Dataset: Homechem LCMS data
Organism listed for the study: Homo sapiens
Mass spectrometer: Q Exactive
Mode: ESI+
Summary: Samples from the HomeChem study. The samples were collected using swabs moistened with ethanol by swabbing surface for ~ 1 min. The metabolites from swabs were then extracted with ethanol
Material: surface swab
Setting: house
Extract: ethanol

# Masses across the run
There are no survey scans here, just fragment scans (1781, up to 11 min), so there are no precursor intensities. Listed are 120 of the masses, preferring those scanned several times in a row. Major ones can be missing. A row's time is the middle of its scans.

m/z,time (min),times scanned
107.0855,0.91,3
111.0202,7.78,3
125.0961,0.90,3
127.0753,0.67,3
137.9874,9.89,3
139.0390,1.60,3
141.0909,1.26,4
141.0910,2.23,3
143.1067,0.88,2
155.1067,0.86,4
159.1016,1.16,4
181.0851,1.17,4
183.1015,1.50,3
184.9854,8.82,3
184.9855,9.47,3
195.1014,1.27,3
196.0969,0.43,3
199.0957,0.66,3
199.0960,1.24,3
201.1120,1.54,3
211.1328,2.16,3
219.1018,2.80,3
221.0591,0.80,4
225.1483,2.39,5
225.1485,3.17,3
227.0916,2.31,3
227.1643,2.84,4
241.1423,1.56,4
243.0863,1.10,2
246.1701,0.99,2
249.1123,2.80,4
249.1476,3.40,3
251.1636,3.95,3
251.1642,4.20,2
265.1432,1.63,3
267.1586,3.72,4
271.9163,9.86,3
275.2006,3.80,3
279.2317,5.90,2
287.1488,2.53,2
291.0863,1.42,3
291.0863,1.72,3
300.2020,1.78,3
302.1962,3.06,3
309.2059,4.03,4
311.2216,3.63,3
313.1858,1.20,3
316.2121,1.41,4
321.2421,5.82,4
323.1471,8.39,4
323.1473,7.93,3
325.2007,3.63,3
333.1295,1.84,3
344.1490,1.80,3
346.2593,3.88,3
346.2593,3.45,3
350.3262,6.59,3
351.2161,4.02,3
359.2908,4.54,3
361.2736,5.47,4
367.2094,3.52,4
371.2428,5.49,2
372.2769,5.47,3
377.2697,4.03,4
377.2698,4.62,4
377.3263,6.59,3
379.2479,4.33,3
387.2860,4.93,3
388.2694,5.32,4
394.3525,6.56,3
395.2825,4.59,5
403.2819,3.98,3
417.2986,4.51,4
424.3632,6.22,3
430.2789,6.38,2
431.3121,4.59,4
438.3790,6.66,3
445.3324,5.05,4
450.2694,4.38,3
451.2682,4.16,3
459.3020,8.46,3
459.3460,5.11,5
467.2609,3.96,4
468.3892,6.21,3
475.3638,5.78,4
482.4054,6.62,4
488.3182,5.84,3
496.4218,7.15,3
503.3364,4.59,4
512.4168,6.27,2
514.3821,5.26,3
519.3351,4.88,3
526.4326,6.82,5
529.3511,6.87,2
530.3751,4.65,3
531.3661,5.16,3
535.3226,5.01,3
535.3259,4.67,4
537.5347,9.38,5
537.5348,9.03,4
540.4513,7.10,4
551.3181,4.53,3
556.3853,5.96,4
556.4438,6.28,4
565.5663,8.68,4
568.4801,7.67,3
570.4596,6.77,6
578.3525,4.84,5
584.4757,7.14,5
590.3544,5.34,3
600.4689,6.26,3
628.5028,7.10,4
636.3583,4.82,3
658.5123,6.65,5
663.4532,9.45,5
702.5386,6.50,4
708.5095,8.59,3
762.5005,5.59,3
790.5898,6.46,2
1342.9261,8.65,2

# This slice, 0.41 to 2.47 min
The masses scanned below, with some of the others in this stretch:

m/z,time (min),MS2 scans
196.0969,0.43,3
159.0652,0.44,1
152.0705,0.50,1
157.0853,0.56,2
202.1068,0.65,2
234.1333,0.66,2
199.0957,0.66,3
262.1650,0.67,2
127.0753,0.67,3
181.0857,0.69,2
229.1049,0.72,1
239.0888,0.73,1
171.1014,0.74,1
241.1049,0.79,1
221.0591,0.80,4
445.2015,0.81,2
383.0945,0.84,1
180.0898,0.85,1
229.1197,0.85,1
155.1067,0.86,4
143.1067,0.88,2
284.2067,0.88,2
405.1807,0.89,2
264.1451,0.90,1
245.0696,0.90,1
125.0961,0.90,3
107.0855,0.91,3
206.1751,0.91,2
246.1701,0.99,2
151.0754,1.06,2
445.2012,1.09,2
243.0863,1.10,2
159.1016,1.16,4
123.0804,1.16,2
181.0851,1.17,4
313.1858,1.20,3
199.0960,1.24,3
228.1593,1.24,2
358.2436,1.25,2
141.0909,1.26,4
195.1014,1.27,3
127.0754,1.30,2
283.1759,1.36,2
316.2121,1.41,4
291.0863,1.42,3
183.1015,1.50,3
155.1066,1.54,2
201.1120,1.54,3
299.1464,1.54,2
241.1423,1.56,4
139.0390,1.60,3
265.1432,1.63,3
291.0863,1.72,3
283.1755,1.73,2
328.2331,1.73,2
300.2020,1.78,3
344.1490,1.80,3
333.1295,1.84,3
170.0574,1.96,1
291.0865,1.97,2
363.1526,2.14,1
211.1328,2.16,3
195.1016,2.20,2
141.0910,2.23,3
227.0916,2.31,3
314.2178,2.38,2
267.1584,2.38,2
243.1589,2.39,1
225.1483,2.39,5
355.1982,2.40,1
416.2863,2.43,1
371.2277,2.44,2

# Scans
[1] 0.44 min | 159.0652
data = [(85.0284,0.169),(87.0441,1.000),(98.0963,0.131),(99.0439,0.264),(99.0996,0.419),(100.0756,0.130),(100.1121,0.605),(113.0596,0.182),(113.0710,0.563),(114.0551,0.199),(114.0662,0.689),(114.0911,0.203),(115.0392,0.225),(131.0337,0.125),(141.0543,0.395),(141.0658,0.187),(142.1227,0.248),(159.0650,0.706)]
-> C7H11O4+; most likely C7H10O4 as [M+H]+. No structure assigned.

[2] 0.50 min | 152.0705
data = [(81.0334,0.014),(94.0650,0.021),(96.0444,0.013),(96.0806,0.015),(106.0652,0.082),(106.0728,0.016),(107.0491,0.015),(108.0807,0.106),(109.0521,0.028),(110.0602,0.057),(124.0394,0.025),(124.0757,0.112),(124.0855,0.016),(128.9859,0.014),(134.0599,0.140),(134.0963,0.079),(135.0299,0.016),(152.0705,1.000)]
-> C8H10NO2+; most likely C8H9NO2 as [M+H]+. No structure assigned. A better scan would help confirm this. (p = 0.88).
Peaks: 152.0705 precursor | 134.0599 C8H8NO+ | 124.0757 C7H10NO+ | 124.0394 C6H6NO2+ | 110.0602 C6H8NO+ | 109.0521 C6H7NO+• | 108.0807 C7H10N+ | 107.0491 C7H7O+ | 106.0652 C7H8N+ | 96.0806 C6H10N+ | 96.0444 C5H6NO+ | 94.0650 C6H8N+ | 81.0334 C5H5O+

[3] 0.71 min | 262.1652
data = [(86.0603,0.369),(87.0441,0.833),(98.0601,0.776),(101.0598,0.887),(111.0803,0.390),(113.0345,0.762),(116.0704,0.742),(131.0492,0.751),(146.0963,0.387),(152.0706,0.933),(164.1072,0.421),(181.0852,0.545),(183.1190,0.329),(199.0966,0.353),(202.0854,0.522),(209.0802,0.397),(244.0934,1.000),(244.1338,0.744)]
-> Best ion formula, uncertain: C12H24NO5+. A better scan would help confirm this. (p = 0.78).
Peaks: 199.0966 C10H15O4+ | 181.0852 C10H13O3+ | 164.1072 C10H14NO+ | 146.0963 C10H12N+ | 131.0492 C9H7O+ | 116.0704 C5H10NO2+ | 111.0803 C7H11O+ | 101.0598 C5H9O2+ | 98.0601 C5H8NO+ | 87.0441 C4H7O2+ | 86.0603 C4H8NO+

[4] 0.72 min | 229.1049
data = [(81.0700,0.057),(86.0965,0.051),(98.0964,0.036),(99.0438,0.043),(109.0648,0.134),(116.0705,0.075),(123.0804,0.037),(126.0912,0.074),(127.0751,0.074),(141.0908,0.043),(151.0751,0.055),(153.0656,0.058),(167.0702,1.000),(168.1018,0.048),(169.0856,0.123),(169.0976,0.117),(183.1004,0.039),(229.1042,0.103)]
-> Best ion formula, uncertain: C9H18NaO5+. Another ion of the same compound would help confirm this.

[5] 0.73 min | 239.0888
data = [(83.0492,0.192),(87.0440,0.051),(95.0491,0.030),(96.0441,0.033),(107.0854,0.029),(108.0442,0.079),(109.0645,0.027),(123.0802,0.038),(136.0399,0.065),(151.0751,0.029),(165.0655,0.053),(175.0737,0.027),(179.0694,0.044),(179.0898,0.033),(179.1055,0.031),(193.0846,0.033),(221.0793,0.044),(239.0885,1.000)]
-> C10H16NaO5+; most likely C10H16O5 as [M+Na]+. No structure assigned. A better scan would help confirm this. (p = 0.87).
Peaks: 239.0885 precursor | 221.0793 C10H14NaO4+ | 179.0694 C10H11O3+ | 175.0737 C9H12NaO2+ | 151.0751 C9H11O2+ | 123.0802 C8H11O+ | 109.0645 C7H9O+ | 107.0854 C8H11+ | 95.0491 C6H7O+ | 87.0440 C4H7O2+ | 83.0492 C5H7O+

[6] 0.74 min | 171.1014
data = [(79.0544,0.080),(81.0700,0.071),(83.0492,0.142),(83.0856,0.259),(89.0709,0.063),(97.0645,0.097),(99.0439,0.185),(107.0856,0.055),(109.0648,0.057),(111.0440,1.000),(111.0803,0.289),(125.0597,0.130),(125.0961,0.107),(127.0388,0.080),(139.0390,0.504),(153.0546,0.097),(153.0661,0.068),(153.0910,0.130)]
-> C9H15O3+; most likely C9H14O3 as [M+H]+. No structure assigned. (p = 0.79).
Peaks: 153.0910 C9H13O2+ | 127.0388 C6H7O3+ | 125.0961 C8H13O+ | 125.0597 C7H9O2+ | 111.0803 C7H11O+ | 111.0440 C6H7O2+ | 109.0648 C7H9O+ | 107.0856 C8H11+ | 99.0439 C5H7O2+ | 97.0645 C6H9O+ | 83.0856 C6H11+ | 83.0492 C5H7O+ | 81.0700 C6H9+ | 79.0544 C6H7+

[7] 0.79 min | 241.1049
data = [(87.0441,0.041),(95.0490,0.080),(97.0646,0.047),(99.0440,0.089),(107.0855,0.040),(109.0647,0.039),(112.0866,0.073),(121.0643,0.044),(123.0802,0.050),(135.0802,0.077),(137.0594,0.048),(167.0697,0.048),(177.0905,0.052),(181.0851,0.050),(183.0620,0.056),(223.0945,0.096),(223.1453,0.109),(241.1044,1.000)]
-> Best ion formula, uncertain: C10H18NaO5+. Another ion of the same compound would help confirm this. (p = 0.61).
Peaks: 241.1044 precursor | 223.0945 C10H16NaO4+ | 183.0620 C7H12NaO4+ | 181.0851 C10H13O3+ | 167.0697 C9H11O3+ | 137.0594 C8H9O2+ | 135.0802 C9H11O+ | 123.0802 C8H11O+ | 121.0643 C8H9O+ | 109.0647 C7H9O+ | 107.0855 C8H11+ | 99.0440 C5H7O2+ | 97.0646 C6H9O+ | 95.0490 C6H7O+ | 87.0441 C4H7O2+

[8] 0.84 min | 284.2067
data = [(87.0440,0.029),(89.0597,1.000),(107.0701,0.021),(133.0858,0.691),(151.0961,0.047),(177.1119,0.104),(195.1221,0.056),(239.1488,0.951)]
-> [M+NH4]+ of C12H26O6; best candidate, uncertain: 3,6,9,12,15-Pentaoxaheptadecan-1-ol, CCOCCOCCOCCOCCOCCO. (p = 0.55). Class: Organooxygen compounds.
Peaks: 239.1488 C10H23O6+ | 195.1221 C8H19O5+ | 151.0961 C6H15O4+ | 133.0858 C6H13O3+ | 89.0597 C4H9O2+
Possible structures for C12H26O6 [M+NH4]+ (probability): 3,6,9,12,15-Pentaoxaheptadecan-1-ol, CCOCCOCCOCCOCCOCCO, p=0.55 | something else, p=0.45

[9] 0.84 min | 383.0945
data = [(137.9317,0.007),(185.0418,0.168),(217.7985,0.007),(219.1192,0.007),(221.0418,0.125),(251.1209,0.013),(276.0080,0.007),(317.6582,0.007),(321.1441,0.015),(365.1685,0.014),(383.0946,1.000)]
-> C15H20NaO10+; most likely C15H20O10 as [M+Na]+. No structure assigned. (p = 0.97).
Peaks: 383.0946 precursor | 221.0418 C9H10NaO5+ | 185.0418 C6H10NaO5+
Possible structures for C15H20O10 [M+Na]+ (probability): Glucosyringic acid, COc1cc(C(=O)O)cc(OC)c1OC1OC(CO)C(O)C(O)C1O, p=0.09 | Benzoic acid + 1O, 2MeO, O-Hex, COc1cc(C(=O)OC2OC(CO)C(O)C(O)C2O)cc(OC)c1O, p=0.08 | COc1cc(C(=O)OC2OC(CO)C(O)C(O)C2O)cc(O)c1OC, p=0.04 | something else, p=0.79

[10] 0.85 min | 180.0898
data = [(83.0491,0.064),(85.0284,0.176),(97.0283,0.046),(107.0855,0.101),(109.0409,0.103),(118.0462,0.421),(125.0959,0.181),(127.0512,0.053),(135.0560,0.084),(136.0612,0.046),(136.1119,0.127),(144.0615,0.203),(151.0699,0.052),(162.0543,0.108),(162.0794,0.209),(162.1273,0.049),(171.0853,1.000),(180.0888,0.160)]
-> Losses from the precursor: H2O to 162.0794. Small ions: 107.0855 C8H11+.

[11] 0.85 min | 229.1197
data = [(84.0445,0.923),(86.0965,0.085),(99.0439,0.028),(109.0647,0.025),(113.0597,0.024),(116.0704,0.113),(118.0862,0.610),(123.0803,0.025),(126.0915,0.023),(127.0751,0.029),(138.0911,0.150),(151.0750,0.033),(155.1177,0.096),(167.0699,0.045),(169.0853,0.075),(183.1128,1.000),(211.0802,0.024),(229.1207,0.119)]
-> [M+H]+ of C10H16N2O4; a weak lead is Pyroglutamylvaline, CC(C)C(NC(=O)C1CCC(=O)N1)C(=O)O or something close to it. (p = 0.60).
Peaks: 229.1207 precursor | 183.1128 C9H15N2O2+ | 169.0853 C9H13O3+ | 167.0699 C9H11O3+ | 155.1177 C8H15N2O+ | 138.0911 C8H12NO+ | 118.0862 C5H12NO2+ | 116.0704 C5H10NO2+ | 86.0965 C5H12N+ | 84.0445 C4H6NO+

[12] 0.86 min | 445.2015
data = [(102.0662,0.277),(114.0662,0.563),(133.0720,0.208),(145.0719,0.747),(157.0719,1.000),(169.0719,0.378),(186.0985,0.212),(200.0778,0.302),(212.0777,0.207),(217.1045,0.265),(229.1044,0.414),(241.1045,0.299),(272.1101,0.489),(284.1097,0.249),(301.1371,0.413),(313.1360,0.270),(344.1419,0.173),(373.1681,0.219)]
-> Candidate ion formulas, none certain: C21H29N6O3S+, score 0.25. Small ions: 169.0719 C6H9N4O2+, 114.0662 C4H8N3O+, 102.0662 C3H8N3O+.

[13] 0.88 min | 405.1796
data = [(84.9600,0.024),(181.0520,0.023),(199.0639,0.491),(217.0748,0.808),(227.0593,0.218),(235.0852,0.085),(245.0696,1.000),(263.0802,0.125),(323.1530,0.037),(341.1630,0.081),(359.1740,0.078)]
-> Candidate ion formulas, none certain: C16H29N4O6S+, score 0.21.

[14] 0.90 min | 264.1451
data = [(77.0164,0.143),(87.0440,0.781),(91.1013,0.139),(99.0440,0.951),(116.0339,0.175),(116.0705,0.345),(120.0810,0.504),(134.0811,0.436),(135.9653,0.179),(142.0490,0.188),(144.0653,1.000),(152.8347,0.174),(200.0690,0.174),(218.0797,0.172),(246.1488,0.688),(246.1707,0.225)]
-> C11H22NO6+; most likely C11H21NO6 as [M+H]+. No structure assigned. (p = 0.80).
Peaks: 144.0653 C6H10NO3+ | 142.0490 C6H8NO3+ | 134.0811 C5H12NO3+ | 120.0810 C8H10N+ | 116.0705 C5H10NO2+ | 116.0339 C4H6NO3+ | 99.0440 C5H7O2+ | 87.0440 C4H7O2+
Possible structures for C11H21NO6 [M+H]+ (probability): CC(C)(CO)C(O)C(=O)NCCC(=O)OCCO (in silico), p=0.17 | something else, p=0.83

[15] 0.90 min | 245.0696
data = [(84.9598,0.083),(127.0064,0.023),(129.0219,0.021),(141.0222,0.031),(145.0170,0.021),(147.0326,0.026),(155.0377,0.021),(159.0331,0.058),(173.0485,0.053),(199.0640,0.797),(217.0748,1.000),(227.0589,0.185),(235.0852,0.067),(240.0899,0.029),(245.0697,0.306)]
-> Likely metal adduct ion. (p = 0.85)

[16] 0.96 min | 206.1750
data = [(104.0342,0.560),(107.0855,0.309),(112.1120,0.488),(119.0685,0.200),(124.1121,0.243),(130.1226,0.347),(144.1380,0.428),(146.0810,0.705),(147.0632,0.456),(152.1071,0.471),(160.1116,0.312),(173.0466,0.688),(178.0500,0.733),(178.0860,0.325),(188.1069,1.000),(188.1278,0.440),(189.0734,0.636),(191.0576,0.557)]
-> Best ion formula, uncertain: C10H24NO3+.

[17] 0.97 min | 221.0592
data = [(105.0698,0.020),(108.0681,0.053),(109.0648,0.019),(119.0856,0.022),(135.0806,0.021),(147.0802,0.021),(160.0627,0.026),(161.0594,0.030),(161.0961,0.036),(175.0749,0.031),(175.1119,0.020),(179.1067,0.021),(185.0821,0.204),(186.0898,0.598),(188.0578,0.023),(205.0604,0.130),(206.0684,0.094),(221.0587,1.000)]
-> C10H10ClN4+; most likely C10H9ClN4 as [M+H]+. No structure assigned. A better scan would help confirm this. (p = 0.91).
Peaks: 221.0587 precursor | 186.0898 C10H10N4+• | 185.0821 C10H9N4+
Possible structures for C10H9ClN4 [M+H]+ (probability): 4-N-(6-chloropyridazin-3-yl)benzene-1,4-diamine, Nc1ccc(Nc2ccc(Cl)nn2)cc1, p=0.26 | 4-N-(5-chloropyrimidin-2-yl)benzene-1,4-diamine, Nc1ccc(Nc2ncc(Cl)cn2)cc1, p=0.04 | Nc1ccc(Nc2nccc(Cl)n2)cc1 (in silico), p=0.03 | something else, p=0.67

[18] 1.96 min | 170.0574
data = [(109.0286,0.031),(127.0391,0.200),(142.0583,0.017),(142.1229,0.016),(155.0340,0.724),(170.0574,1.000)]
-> Candidate ion formulas, none certain: C4H13NO4P+, score 0.29. Small ions: 155.0340 C7H7O4+, 127.0391 C6H7O3+.

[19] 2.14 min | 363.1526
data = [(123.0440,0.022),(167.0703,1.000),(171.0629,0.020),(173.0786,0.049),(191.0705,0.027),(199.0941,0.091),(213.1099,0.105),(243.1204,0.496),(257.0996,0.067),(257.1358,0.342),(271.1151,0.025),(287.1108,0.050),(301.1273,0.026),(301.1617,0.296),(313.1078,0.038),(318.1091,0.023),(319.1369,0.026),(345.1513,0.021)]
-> Candidate ion formulas, none certain: C14H29NaO7P+, score 0.09.

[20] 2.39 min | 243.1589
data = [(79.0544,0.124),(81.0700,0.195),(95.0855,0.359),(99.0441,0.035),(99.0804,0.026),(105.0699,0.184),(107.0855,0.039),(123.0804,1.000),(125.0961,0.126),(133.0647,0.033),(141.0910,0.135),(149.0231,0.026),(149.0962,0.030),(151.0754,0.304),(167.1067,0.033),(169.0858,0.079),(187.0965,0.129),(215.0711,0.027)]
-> C13H23O4+; most likely C13H22O4 as [M+H]+. No structure assigned. (p = 0.89).
Peaks: 187.0965 C9H15O4+ | 169.0858 C9H13O3+ | 141.0910 C8H13O2+ | 125.0961 C8H13O+ | 123.0804 C8H11O+ | 105.0699 C8H9+ | 95.0855 C7H11+ | 81.0700 C6H9+ | 79.0544 C6H7+

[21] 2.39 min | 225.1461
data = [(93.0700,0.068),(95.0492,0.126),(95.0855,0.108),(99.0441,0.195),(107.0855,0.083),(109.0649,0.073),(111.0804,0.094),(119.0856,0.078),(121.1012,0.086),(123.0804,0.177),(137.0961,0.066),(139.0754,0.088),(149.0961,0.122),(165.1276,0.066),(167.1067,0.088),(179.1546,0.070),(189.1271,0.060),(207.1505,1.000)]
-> Small ions: 149.0961 C10H13O+.

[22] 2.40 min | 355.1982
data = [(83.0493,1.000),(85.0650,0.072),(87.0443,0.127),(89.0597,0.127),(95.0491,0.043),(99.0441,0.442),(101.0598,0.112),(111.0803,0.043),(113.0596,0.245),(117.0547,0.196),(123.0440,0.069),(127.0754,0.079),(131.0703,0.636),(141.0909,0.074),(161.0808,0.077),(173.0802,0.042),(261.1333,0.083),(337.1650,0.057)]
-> Candidate ion formulas, none certain: C16H27N4O5+, score 0.16. Small ions: 141.0909 C8H13O2+, 131.0703 C6H11O3+, 127.0754 C7H11O2+, 123.0440 C7H7O2+, 117.0547 C5H9O3+, 113.0596 C6H9O2+, 101.0598 C5H9O2+, 99.0441 C5H7O2+, 89.0597 C4H9O2+, 87.0443 C4H7O2+, 85.0650 C5H9O+, 83.0493 C5H7O+.

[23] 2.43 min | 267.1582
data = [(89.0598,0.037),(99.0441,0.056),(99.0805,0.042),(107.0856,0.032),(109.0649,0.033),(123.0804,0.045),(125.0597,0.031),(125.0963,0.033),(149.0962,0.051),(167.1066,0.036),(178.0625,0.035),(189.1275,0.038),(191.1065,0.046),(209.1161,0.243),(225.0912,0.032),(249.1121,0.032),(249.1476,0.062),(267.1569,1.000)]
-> Losses from the precursor: H2O to 249.1476. Small ions: 149.0962 C10H13O+, 125.0963 C8H13O+, 125.0597 C7H9O2+, 123.0804 C8H11O+, 109.0649 C7H9O+, 107.0856 C8H11+, 99.0805 C6H11O+, 99.0441 C5H7O2+, 89.0598 C4H9O2+. Commonly read as 89.0598 (polyethylene glycol unit), though other structures fit.

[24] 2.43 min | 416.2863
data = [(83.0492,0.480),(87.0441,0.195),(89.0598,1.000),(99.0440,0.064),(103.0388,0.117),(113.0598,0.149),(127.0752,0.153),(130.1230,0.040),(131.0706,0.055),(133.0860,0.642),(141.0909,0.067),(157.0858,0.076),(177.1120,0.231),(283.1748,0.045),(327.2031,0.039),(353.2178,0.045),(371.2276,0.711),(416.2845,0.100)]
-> Best ion formula, uncertain: C18H42NO9+. A better scan would help confirm this. (p = 0.73).
Peaks: 416.2845 precursor | 371.2276 C16H35O9+ | 353.2178 C16H33O8+ | 283.1748 C12H27O7+ | 177.1120 C8H17O4+ | 157.0858 C8H13O3+ | 141.0909 C8H13O2+ | 133.0860 C6H13O3+ | 131.0706 C6H11O3+ | 127.0752 C7H11O2+ | 113.0598 C6H9O2+ | 103.0388 C4H7O3+ | 99.0440 C5H7O2+ | 89.0598 C4H9O2+ | 87.0441 C4H7O2+ | 83.0492 C5H7O+

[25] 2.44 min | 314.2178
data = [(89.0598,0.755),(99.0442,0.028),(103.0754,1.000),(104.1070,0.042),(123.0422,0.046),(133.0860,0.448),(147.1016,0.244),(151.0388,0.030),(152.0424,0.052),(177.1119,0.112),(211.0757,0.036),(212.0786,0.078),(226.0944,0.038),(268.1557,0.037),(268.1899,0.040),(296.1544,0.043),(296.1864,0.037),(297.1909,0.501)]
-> Likely hexaethylene glycol monomethyl ether, COCCOCCOCCOCCOCCOCCO (C13H28O7, [M+NH4]+). (p = 0.79).
Peaks: 297.1909 C13H29O7+ | 147.1016 C7H15O3+ from *CCOCCOCCOC | 133.0860 C6H13O3+ | 103.0754 C5H11O2+ from *CCOCCOC | 89.0598 C4H9O2+
Possible structures for C13H28O7 [M+NH4]+ (probability): hexaethylene glycol monomethyl ether, COCCOCCOCCOCCOCCOCCO, p=0.79 | something else, p=0.21

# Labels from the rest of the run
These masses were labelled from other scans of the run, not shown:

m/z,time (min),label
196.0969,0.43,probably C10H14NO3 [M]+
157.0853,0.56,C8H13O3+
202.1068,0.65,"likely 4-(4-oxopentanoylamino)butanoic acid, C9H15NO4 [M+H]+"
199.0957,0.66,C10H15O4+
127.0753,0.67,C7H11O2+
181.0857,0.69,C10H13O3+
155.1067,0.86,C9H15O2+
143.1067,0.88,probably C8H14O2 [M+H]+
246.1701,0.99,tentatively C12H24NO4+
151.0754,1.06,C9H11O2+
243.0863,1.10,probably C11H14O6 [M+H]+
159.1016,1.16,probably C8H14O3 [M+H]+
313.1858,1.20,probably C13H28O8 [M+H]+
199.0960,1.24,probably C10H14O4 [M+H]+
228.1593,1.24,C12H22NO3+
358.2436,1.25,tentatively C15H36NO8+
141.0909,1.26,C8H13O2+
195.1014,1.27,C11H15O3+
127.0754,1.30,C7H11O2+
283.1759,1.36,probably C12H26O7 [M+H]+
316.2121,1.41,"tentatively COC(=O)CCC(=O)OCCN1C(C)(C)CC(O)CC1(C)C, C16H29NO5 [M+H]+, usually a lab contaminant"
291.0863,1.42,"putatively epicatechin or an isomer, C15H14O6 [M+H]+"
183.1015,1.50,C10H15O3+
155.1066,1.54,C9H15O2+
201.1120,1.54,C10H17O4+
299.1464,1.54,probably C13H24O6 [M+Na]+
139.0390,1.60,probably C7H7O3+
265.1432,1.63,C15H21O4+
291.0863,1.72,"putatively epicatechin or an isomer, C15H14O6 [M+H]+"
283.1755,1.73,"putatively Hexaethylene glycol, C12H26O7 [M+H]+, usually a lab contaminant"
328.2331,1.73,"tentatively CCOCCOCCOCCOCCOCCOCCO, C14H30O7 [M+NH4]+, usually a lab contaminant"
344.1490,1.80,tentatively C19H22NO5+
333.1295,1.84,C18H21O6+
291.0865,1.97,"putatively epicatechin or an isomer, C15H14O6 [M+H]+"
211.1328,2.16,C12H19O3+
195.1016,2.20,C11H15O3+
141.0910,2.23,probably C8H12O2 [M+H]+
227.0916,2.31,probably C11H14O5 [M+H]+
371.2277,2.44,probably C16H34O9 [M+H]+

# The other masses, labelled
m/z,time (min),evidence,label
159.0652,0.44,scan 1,probably C7H10O4 [M+H]+
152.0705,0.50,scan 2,probably C8H9NO2 [M+H]+
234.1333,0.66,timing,probably [M+NH4]+ of the molecule that gives 239.0888 (C10H16O5)
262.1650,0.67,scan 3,tentatively C12H24NO5+
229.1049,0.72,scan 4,tentatively C9H18NaO5+
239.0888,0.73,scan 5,probably C10H16O5 [M+Na]+
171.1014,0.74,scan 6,probably C9H14O3 [M+H]+
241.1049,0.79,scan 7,tentatively C10H18NaO5+
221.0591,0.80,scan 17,probably C10H9ClN4 [M+H]+
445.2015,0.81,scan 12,not assigned
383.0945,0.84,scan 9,probably C15H20O10 [M+Na]+
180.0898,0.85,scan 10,not assigned
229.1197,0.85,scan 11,"tentatively Pyroglutamylvaline or an isomer, C10H16N2O4 [M+H]+"
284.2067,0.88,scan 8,"tentatively 3,6,9,12,15-Pentaoxaheptadecan-1-ol, C12H26O6 [M+NH4]+, usually a lab contaminant"
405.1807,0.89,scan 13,not assigned
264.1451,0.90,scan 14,probably C11H21NO6 [M+H]+
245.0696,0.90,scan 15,probably a metal adduct ion
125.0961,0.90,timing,probably [M+H-H2O]+ of the molecule that gives 143.1067 (C8H14O2)
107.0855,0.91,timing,probably [M+H-2H2O]+ of the molecule that gives 143.1067 (C8H14O2)
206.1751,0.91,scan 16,tentatively C10H24NO3+
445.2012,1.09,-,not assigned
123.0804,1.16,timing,probably [M+H-2H2O]+ of the molecule that gives 159.1016 (C8H14O3)
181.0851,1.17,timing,probably [M+H-H2O]+ of the molecule that gives 199.0960 (C10H14O4)
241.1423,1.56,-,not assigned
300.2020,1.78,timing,"probably [M+NH4]+ of the molecule that gives 283.1755 (putatively Hexaethylene glycol), usually a lab contaminant"
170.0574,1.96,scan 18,not assigned
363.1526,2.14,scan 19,not assigned
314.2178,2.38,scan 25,"likely hexaethylene glycol monomethyl ether, C13H28O7 [M+NH4]+, usually a lab contaminant"
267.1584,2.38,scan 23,not assigned
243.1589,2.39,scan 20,probably C13H22O4 [M+H]+
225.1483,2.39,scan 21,not assigned
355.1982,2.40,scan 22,not assigned
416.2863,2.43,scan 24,tentatively C18H42NO9+

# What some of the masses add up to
- At 0.73 min, 2 masses probably come from one molecule, C10H16O5: 239.0888 [M+Na]+ and 234.1333 [M+NH4]+.
- At 0.88 min, 3 masses probably come from one molecule, C8H14O2: 143.1067 [M+H]+, 125.0961 [M+H-H2O]+ and 107.0855 [M+H-2H2O]+.
- At 1.16 min, 2 masses probably come from one molecule, C8H14O3: 159.1016 [M+H]+ and 123.0804 [M+H-2H2O]+.
- At 1.24 min, 2 masses probably come from one molecule, C10H14O4: 199.0960 [M+H]+ and 181.0851 [M+H-H2O]+.
- At 1.73 min, 2 masses probably come from one molecule, putatively Hexaethylene glycol (C12H26O7), usually a lab contaminant: 283.1755 [M+H]+ and 300.2020 [M+NH4]+.